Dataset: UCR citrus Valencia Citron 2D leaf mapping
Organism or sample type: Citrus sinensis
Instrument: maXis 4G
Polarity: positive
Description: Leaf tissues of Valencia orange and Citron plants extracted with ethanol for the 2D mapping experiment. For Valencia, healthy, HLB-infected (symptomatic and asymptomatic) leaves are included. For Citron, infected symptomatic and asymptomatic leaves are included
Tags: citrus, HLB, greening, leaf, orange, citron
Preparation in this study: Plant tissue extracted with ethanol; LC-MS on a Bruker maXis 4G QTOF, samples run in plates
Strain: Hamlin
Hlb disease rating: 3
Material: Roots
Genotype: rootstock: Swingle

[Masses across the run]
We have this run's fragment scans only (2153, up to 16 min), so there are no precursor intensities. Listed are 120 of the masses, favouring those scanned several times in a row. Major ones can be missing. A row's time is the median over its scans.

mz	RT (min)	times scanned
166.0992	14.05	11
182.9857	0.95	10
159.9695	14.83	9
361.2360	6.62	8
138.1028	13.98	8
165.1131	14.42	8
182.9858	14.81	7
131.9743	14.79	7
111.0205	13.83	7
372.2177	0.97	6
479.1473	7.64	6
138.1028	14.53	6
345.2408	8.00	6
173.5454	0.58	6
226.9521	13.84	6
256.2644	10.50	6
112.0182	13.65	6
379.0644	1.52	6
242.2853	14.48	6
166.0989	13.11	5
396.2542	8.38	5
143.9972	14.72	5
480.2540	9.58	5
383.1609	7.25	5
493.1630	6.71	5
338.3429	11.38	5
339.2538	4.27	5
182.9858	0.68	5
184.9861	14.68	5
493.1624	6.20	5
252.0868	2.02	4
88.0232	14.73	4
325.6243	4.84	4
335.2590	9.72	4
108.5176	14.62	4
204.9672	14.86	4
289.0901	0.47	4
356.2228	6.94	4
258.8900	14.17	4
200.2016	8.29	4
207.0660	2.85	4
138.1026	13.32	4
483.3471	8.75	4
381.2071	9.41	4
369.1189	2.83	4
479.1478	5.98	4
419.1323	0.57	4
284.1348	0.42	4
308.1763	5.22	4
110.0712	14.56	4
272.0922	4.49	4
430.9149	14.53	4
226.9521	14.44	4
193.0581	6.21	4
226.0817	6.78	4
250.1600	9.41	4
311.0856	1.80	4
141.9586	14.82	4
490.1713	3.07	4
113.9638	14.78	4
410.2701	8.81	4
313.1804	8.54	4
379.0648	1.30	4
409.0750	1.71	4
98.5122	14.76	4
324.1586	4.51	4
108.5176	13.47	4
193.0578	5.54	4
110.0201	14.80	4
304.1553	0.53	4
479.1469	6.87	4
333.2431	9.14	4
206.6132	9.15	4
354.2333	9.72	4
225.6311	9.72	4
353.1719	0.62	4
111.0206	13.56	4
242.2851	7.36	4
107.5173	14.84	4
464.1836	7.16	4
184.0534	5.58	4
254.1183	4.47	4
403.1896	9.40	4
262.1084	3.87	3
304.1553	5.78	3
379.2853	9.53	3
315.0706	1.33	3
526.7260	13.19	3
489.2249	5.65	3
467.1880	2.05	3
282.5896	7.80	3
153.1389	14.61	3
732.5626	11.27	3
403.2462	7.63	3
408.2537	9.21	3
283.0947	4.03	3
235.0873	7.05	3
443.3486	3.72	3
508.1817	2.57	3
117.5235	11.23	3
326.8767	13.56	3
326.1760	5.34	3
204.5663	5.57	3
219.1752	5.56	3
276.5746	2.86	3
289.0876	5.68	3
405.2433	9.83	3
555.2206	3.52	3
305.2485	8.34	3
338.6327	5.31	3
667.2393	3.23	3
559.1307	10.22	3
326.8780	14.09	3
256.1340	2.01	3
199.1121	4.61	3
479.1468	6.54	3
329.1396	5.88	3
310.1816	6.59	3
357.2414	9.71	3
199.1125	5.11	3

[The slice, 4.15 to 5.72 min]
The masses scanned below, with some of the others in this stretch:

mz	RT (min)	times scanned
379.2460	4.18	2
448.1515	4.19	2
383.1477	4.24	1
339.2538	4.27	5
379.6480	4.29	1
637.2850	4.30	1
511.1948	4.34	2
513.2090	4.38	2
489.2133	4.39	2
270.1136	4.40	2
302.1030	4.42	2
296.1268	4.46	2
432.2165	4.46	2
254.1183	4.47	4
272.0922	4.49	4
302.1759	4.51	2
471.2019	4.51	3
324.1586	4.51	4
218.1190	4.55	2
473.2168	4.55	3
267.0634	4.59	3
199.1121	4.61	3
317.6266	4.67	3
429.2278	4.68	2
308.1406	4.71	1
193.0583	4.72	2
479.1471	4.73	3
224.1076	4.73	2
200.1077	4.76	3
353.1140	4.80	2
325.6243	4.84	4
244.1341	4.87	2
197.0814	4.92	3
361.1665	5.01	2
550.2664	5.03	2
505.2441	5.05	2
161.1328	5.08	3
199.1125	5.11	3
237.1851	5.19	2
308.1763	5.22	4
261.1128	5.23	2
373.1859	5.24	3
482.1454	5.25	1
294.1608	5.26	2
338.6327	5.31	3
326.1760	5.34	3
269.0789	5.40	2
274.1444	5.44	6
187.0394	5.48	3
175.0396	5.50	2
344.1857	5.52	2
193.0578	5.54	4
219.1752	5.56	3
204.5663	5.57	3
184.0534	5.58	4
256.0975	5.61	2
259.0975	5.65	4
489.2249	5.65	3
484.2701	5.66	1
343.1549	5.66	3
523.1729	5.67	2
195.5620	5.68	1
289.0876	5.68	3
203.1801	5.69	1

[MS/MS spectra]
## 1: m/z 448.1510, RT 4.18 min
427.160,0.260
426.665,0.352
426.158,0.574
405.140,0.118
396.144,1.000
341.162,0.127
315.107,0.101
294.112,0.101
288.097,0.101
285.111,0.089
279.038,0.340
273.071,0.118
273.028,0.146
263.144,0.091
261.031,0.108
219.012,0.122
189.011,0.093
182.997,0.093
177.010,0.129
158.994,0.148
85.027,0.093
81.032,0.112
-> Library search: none. Formula: undetermined.

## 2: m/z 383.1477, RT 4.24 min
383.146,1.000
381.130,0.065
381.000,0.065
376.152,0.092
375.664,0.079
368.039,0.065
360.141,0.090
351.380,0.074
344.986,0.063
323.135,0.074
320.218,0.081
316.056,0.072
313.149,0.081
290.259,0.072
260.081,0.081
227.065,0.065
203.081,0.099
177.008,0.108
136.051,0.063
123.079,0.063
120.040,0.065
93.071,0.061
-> Best ion formula, uncertain: C20H24NaO6+.

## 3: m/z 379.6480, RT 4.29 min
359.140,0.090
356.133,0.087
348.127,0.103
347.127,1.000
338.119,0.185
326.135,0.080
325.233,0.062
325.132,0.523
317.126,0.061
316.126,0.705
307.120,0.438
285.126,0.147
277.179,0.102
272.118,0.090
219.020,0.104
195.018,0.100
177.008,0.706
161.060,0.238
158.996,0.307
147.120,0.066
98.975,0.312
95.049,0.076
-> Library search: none. Formula: undetermined. Low-mass fragments fit 95.049 C6H7O+.

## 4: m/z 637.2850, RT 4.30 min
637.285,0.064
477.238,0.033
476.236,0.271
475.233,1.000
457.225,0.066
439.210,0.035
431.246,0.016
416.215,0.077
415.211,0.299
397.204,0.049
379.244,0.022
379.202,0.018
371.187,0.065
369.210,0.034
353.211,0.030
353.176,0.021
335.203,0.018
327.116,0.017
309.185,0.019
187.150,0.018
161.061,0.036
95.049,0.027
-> Ion C32H45O13+, likely [M+H]+ of C32H44O13; structure open.
Peak formulas, by exact mass:
- 371.187 = C22H27O5+
- 415.211 = C24H31O6+
- 457.225 = C26H33O7+
- 475.233 = C26H35O8+
- 637.285 = C32H45O13+ (precursor)

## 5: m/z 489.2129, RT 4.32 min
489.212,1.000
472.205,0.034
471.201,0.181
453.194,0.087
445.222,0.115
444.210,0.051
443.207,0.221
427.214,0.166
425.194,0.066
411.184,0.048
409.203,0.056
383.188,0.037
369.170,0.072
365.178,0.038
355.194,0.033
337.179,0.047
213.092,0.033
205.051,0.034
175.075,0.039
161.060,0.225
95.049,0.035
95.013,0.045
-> Ion C26H33O9+, likely [M+H]+ of C26H32O9; structure open.
Peak formulas, by exact mass:
- 95.013 = C5H3O2+
- 95.049 = C6H7O+
- 161.060 = C10H9O2+
- 175.075 = C11H11O2+
- 213.092 = C14H13O2+
- 369.170 = C22H25O5+
- 409.203 = C25H29O5+ loss of CH4O4
- 443.207 = C25H31O7+ loss of CH2O2
- 445.222 = C25H33O7+ loss of CO2
- 471.201 = C26H31O8+ loss of H2O
- 489.212 = C26H33O9+ (precursor)

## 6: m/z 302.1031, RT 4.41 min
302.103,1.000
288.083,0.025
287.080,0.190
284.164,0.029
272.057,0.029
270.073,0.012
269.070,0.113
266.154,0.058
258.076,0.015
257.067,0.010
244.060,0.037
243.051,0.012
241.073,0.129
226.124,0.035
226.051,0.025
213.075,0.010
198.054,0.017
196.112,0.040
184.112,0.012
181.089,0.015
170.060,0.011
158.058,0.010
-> Ion C16H16NO5+, likely [M+H]+ of C16H15NO5; structure open.
Candidates for C16H15NO5 [M+H]+, with the chance of each:
- Citpressine I, COc1cc(O)c2c(=O)c3ccc(O)c(OC)c3n(C)c2c1 (0.04)
- 1,3-dihydroxy-2,4-dimethoxy-10-methylacridin-9-one, COc1c(O)c(OC)c2c(c1O)c(=O)c1ccccc1n2C (0.03)
- grandisine I, COc1cc(O)c2c(=O)c3ccc(OC)c(O)c3n(C)c2c1 (0.03)
- something else (0.90)
Peak formulas, by exact mass:
- 170.060 = C11H8NO+
- 184.112 = C13H14N+
- 196.112 = C14H14N+
- 244.060 = C13H10NO4+ loss of C3H6O
- 258.076 = C14H12NO4+ loss of C2H4O
- 269.070 = C15H11NO4+•
- 287.080 = C15H13NO5+•
- 302.103 = C16H16NO5+ (precursor)

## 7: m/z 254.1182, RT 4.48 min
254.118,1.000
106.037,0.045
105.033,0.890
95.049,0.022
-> Ion formula C16H16NO2+; adduct and structure open.
Peak formulas, by exact mass:
- 105.033 = C7H5O+
- 254.118 = C16H16NO2+ (precursor)

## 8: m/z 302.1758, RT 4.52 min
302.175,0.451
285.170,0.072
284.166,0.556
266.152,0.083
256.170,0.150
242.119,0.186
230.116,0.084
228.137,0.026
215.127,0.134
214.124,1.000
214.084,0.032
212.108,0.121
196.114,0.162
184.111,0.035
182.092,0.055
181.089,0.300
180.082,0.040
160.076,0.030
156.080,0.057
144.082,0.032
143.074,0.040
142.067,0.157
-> Ion C18H24NO3+, likely [M+H]+ of C18H23NO3; structure open.
Peak formulas, by exact mass:
- 156.080 = C11H10N+
- 181.089 = C13H11N+•
- 212.108 = C14H14NO+ loss of C4H10O2
- 214.124 = C14H16NO+ loss of C4H8O2
- 242.119 = C15H16NO2+ loss of C3H8O
- 256.170 = C17H22NO+ loss of CH2O2
- 302.175 = C18H24NO3+ (precursor)

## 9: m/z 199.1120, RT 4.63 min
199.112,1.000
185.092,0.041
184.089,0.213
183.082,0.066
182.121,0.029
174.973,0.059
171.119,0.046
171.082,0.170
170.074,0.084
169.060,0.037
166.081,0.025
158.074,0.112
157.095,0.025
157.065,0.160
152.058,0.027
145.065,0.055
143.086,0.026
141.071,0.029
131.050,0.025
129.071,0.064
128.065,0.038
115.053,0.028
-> Ion formula C14H15O+; adduct and structure open.
Peak formulas, by exact mass:
- 129.071 = C10H9+ loss of C4H6O
- 131.050 = C9H7O+ loss of C5H8
- 141.071 = C11H9+ loss of C3H6O
- 143.086 = C11H11+ loss of C3H4O
- 145.065 = C10H9O+ loss of C4H6
- 157.065 = C11H9O+ loss of C3H6
- 158.074 = C11H10O+•
- 170.074 = C12H10O+•
- 183.082 = C13H11O+ loss of CH4
- 184.089 = C13H12O+•
- 199.112 = C14H15O+ (precursor)

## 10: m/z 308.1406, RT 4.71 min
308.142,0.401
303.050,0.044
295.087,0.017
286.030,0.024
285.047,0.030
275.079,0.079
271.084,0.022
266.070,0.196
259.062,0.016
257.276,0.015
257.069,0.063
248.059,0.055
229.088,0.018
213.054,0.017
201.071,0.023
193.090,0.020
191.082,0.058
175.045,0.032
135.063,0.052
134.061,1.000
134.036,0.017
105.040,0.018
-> Ion C18H18N3O2+, likely [M+H]+ of C18H17N3O2; structure open.
Candidates for C18H17N3O2 [M+H]+, with the chance of each:
- Anitrazafen, COc1ccc(-c2nnc(C)nc2-c2ccc(OC)cc2)cc1 (0.37)
- CNc1ccccc1C(=O)NCC(=O)c1c[nH]c2ccccc12 (in silico) (0.07)
- something else (0.56)
Peak formulas, by exact mass:
- 134.061 = C8H8NO+
- 191.082 = C10H11N2O2+
- 308.142 = C18H18N3O2+ (precursor)

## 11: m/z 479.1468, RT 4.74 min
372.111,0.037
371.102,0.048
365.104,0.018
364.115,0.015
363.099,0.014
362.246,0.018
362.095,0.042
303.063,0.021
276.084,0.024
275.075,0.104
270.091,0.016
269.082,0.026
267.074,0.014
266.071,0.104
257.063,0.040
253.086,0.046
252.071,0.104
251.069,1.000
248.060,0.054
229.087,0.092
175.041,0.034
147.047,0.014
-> Ion formula C28H24NaO6+; adduct and structure open.
Peak formulas, by exact mass:
- 229.087 = C14H13O3+
- 251.069 = C14H12NaO3+
- 253.086 = C16H13O3+
- 266.071 = C18H11NaO+•

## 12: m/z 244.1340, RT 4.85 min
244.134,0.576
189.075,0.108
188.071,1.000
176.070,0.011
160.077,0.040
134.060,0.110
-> Ion C15H18NO2+, likely [M+H]+ of C15H17NO2; structure open.
Candidates for C15H17NO2 [M+H]+, with the chance of each:
- Cn1c(=O)c2c(c3ccccc31)OC(C)(C)CC2 (0.20)
- something else (0.80)
Peak formulas, by exact mass:
- 134.060 = C8H8NO+
- 188.071 = C11H10NO2+ loss of C4H8
- 244.134 = C15H18NO2+ (precursor)

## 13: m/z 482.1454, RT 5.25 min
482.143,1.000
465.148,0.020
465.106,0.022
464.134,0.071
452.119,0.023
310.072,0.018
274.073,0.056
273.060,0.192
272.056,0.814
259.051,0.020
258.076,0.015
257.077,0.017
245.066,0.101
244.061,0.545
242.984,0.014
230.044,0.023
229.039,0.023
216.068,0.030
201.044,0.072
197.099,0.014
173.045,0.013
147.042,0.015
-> Ion C25H24NO9+, likely [M+H]+ of C25H23NO9; structure open.
Peak formulas, by exact mass:
- 244.061 = C13H10NO4+
- 272.056 = C14H10NO5+
- 464.134 = C25H22NO8+ loss of H2O
- 482.143 = C25H24NO9+ (precursor)

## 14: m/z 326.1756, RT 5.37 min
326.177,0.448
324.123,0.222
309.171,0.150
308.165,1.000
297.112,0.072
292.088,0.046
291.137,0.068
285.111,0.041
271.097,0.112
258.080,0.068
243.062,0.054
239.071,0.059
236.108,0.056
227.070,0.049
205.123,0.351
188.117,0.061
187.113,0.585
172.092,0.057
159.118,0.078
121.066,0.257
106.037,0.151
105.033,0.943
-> Ion C20H24NO3+, likely [M+H]+ of C20H23NO3; structure open.
Peak formulas, by exact mass:
- 105.033 = C7H5O+
- 159.118 = C12H15+
- 187.113 = C13H15O+
- 205.123 = C13H17O2+
- 236.108 = C16H14NO+ loss of C4H10O2
- 239.071 = C15H11O3+ loss of C5H13N
- 308.165 = C20H22NO2+ loss of H2O
- 326.177 = C20H24NO3+ (precursor)

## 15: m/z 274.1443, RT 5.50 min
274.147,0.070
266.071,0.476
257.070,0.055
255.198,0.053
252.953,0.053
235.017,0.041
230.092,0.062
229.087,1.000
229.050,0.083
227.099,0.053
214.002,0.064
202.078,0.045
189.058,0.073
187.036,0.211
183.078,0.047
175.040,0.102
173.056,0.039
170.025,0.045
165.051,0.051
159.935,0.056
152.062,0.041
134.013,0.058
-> Best ion formula, uncertain: C16H20NO3+.
Peak formulas, by exact mass:
- 175.040 = C10H7O3+ loss of C6H13N
- 229.087 = C14H13O3+ loss of C2H7N
- 274.147 = C16H20NO3+ (precursor)

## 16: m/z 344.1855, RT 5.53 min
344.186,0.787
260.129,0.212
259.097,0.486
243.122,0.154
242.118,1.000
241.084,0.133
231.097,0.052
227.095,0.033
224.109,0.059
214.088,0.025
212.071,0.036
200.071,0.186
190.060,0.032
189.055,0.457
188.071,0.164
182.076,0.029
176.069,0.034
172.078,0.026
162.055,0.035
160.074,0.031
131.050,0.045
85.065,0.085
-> Ion formula C20H26NO4+; adduct and structure open.
Peak formulas, by exact mass:
- 85.065 = C5H9O+
- 131.050 = C9H7O+
- 188.071 = C11H10NO2+
- 189.055 = C11H9O3+
- 200.071 = C12H10NO2+
- 242.118 = C15H16NO2+
- 259.097 = C15H15O4+ loss of C5H11N
- 260.129 = C15H18NO3+ loss of C5H8O
- 344.186 = C20H26NO4+ (precursor)

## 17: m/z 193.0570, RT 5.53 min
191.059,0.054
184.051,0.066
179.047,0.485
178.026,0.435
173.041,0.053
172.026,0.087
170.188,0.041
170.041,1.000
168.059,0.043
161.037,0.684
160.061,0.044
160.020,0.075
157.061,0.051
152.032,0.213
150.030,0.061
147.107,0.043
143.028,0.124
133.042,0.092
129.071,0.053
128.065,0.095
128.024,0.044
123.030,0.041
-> Reads as calcium adduct ion (CaC6H17O2S+).

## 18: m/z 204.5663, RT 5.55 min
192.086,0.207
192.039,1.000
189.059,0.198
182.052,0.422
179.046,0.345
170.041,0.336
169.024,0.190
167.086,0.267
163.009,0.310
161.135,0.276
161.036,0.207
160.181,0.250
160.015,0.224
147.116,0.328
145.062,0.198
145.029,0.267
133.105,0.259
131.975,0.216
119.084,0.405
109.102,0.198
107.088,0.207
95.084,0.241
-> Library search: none. Formula: undetermined.

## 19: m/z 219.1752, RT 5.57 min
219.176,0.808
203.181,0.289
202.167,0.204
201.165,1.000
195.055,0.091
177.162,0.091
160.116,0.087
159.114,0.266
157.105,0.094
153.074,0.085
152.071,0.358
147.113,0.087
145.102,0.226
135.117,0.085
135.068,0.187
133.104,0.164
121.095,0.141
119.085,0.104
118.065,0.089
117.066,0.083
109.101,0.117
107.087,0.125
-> Ion formula C15H23O+; adduct and structure open. This scan alone may not settle the call.

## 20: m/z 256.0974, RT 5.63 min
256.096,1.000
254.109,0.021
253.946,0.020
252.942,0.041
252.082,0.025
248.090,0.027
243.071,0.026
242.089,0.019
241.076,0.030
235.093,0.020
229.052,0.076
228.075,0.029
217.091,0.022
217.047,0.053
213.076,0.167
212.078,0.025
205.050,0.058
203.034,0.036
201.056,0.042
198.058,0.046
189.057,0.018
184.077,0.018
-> Best ion formula, uncertain: C15H14NO3+. This scan alone may not settle the call.

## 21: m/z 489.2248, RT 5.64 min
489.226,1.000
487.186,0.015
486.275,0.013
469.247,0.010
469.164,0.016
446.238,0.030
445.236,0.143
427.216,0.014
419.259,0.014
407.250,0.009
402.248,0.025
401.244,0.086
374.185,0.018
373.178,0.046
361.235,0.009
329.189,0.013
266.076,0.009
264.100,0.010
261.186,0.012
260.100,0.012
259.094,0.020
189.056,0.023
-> Ion C28H34NaO6+, likely [M+Na]+ of C28H34O6; structure open.
Peak formulas, by exact mass:
- 189.056 = C11H9O3+
- 259.094 = C13H16NaO4+
- 261.186 = C17H25O2+
- 373.178 = C23H26NaO3+
- 445.236 = C27H34NaO4+ loss of CO2
- 489.226 = C28H34NaO6+ (precursor)

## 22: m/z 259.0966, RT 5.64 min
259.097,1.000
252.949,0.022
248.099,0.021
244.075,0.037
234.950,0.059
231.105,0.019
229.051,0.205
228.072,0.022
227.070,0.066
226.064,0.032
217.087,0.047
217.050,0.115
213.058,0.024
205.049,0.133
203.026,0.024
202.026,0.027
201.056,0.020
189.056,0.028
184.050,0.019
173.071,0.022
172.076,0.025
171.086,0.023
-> Best ion formula, uncertain: C15H15O4+.
Peak formulas, by exact mass:
- 189.056 = C11H9O3+ loss of C4H6O
- 201.056 = C12H9O3+ loss of C3H6O
- 202.026 = C11H6O4+•
- 205.049 = C11H9O4+ loss of C4H6
- 217.050 = C12H9O4+ loss of C3H6
- 217.087 = C13H13O3+ loss of C2H2O
- 226.064 = C14H10O3+•
- 227.070 = C14H11O3+ loss of CH4O
- 229.051 = C13H9O4+ loss of C2H6
- 259.097 = C15H15O4+ (precursor)

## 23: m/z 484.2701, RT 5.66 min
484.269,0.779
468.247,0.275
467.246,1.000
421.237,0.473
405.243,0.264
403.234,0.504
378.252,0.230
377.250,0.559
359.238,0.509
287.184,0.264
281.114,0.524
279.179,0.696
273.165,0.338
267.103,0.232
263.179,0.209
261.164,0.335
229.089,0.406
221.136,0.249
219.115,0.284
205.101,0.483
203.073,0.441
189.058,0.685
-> Elutes with scan 21, and the two masses fit one molecule, C28H34O6, as [M+Na]+ there and [M+NH4]+ here. The ion is then C28H38NO6+.

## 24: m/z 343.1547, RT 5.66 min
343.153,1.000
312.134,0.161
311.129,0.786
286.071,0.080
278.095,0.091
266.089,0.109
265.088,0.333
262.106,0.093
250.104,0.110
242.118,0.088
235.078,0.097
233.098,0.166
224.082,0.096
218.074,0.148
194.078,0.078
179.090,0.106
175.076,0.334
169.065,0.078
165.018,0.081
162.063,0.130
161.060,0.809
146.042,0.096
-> Ion formula C20H23O5+; adduct and structure open. This scan alone may not settle the call.
Peak formulas, by exact mass:
- 161.060 = C10H9O2+
- 165.018 = C8H5O4+
- 169.065 = C12H9O+
- 175.076 = C11H11O2+
- 278.095 = C18H14O3+•
- 311.129 = C19H19O4+ loss of CH4O
- 343.153 = C20H23O5+ (precursor)

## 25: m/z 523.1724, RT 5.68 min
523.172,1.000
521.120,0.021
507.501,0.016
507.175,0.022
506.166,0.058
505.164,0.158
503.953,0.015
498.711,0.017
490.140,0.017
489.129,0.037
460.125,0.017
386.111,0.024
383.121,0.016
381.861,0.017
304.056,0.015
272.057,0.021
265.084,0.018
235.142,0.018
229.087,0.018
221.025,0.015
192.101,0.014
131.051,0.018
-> Best ion formula, uncertain: C30H28NaO7+. This scan alone may not settle the call.

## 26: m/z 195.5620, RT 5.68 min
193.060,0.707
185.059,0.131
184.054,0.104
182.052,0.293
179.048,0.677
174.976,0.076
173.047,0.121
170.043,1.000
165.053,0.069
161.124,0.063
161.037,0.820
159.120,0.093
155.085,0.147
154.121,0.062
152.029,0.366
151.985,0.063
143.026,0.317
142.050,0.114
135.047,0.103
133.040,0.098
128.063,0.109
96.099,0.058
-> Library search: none. Formula: undetermined.

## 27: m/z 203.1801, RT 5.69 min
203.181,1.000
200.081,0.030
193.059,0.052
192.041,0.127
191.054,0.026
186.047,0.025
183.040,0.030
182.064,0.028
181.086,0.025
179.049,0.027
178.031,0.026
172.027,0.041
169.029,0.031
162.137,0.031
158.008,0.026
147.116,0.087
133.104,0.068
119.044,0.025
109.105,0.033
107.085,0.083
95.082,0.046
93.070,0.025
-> Ion formula C15H23+; adduct and structure open. This scan alone may not settle the call.

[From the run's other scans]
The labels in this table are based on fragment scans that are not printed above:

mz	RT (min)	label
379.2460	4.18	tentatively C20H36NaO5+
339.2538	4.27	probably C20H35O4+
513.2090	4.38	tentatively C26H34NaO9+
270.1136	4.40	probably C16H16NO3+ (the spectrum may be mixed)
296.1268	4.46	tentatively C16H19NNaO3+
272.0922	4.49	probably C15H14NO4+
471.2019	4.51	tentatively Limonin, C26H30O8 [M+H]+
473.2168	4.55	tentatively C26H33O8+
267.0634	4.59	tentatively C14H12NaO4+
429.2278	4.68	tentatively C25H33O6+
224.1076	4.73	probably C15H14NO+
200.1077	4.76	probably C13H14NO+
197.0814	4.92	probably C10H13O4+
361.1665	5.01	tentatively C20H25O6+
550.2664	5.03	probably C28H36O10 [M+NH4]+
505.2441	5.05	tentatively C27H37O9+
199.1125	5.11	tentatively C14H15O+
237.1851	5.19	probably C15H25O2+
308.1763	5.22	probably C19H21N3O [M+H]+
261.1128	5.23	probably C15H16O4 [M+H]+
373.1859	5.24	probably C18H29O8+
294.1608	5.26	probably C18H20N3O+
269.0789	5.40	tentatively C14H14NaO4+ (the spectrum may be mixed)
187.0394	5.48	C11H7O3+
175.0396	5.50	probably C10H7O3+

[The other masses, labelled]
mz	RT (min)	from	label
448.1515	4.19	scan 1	unknown
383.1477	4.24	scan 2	tentatively C20H24NaO6+
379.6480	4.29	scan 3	unknown
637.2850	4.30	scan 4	probably C32H44O13 [M+H]+
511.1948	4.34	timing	probably [M+Na]+ of the molecule that gives 489.2133 (C26H32O9)
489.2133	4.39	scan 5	probably C26H32O9 [M+H]+
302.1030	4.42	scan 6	probably C16H15NO5 [M+H]+
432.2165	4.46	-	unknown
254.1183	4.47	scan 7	C16H16NO2+
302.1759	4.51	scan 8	probably C18H23NO3 [M+H]+
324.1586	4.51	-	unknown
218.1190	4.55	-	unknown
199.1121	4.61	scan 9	C14H15O+
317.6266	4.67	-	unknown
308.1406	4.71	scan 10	probably C18H17N3O2 [M+H]+
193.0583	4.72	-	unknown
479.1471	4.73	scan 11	C28H24NaO6+
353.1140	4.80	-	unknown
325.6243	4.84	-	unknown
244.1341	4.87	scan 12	probably C15H17NO2 [M+H]+
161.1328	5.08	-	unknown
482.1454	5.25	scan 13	probably C25H23NO9 [M+H]+
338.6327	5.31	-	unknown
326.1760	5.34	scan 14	probably C20H23NO3 [M+H]+
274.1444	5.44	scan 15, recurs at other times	tentatively C16H20NO3+ (perhaps background, or a peak's tail)
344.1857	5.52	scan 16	C20H26NO4+
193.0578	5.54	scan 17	probably a calcium adduct ion
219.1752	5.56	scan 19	probably C15H23O+
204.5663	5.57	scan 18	unknown
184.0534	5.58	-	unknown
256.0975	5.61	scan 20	tentatively C15H14NO3+
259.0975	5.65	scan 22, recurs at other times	tentatively C15H15O4+ (perhaps background, or a peak's tail)
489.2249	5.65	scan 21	probably C28H34O6 [M+Na]+
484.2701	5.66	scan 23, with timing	probably [M+NH4]+ of the molecule that gives 489.2249 (C28H34O6)
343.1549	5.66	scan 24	probably C20H23O5+
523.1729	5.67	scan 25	tentatively C30H28NaO7+
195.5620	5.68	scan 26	unknown
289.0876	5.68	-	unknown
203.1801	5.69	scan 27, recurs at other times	probably C15H23+ (perhaps background, or a peak's tail)

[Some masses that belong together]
- At 4.39 min, 2 masses probably come from one molecule, C26H32O9: 489.2133 [M+H]+ and 511.1948 [M+Na]+.
- At 5.65 min, 2 masses probably come from one molecule, C28H34O6: 489.2249 [M+Na]+ and 484.2701 [M+NH4]+.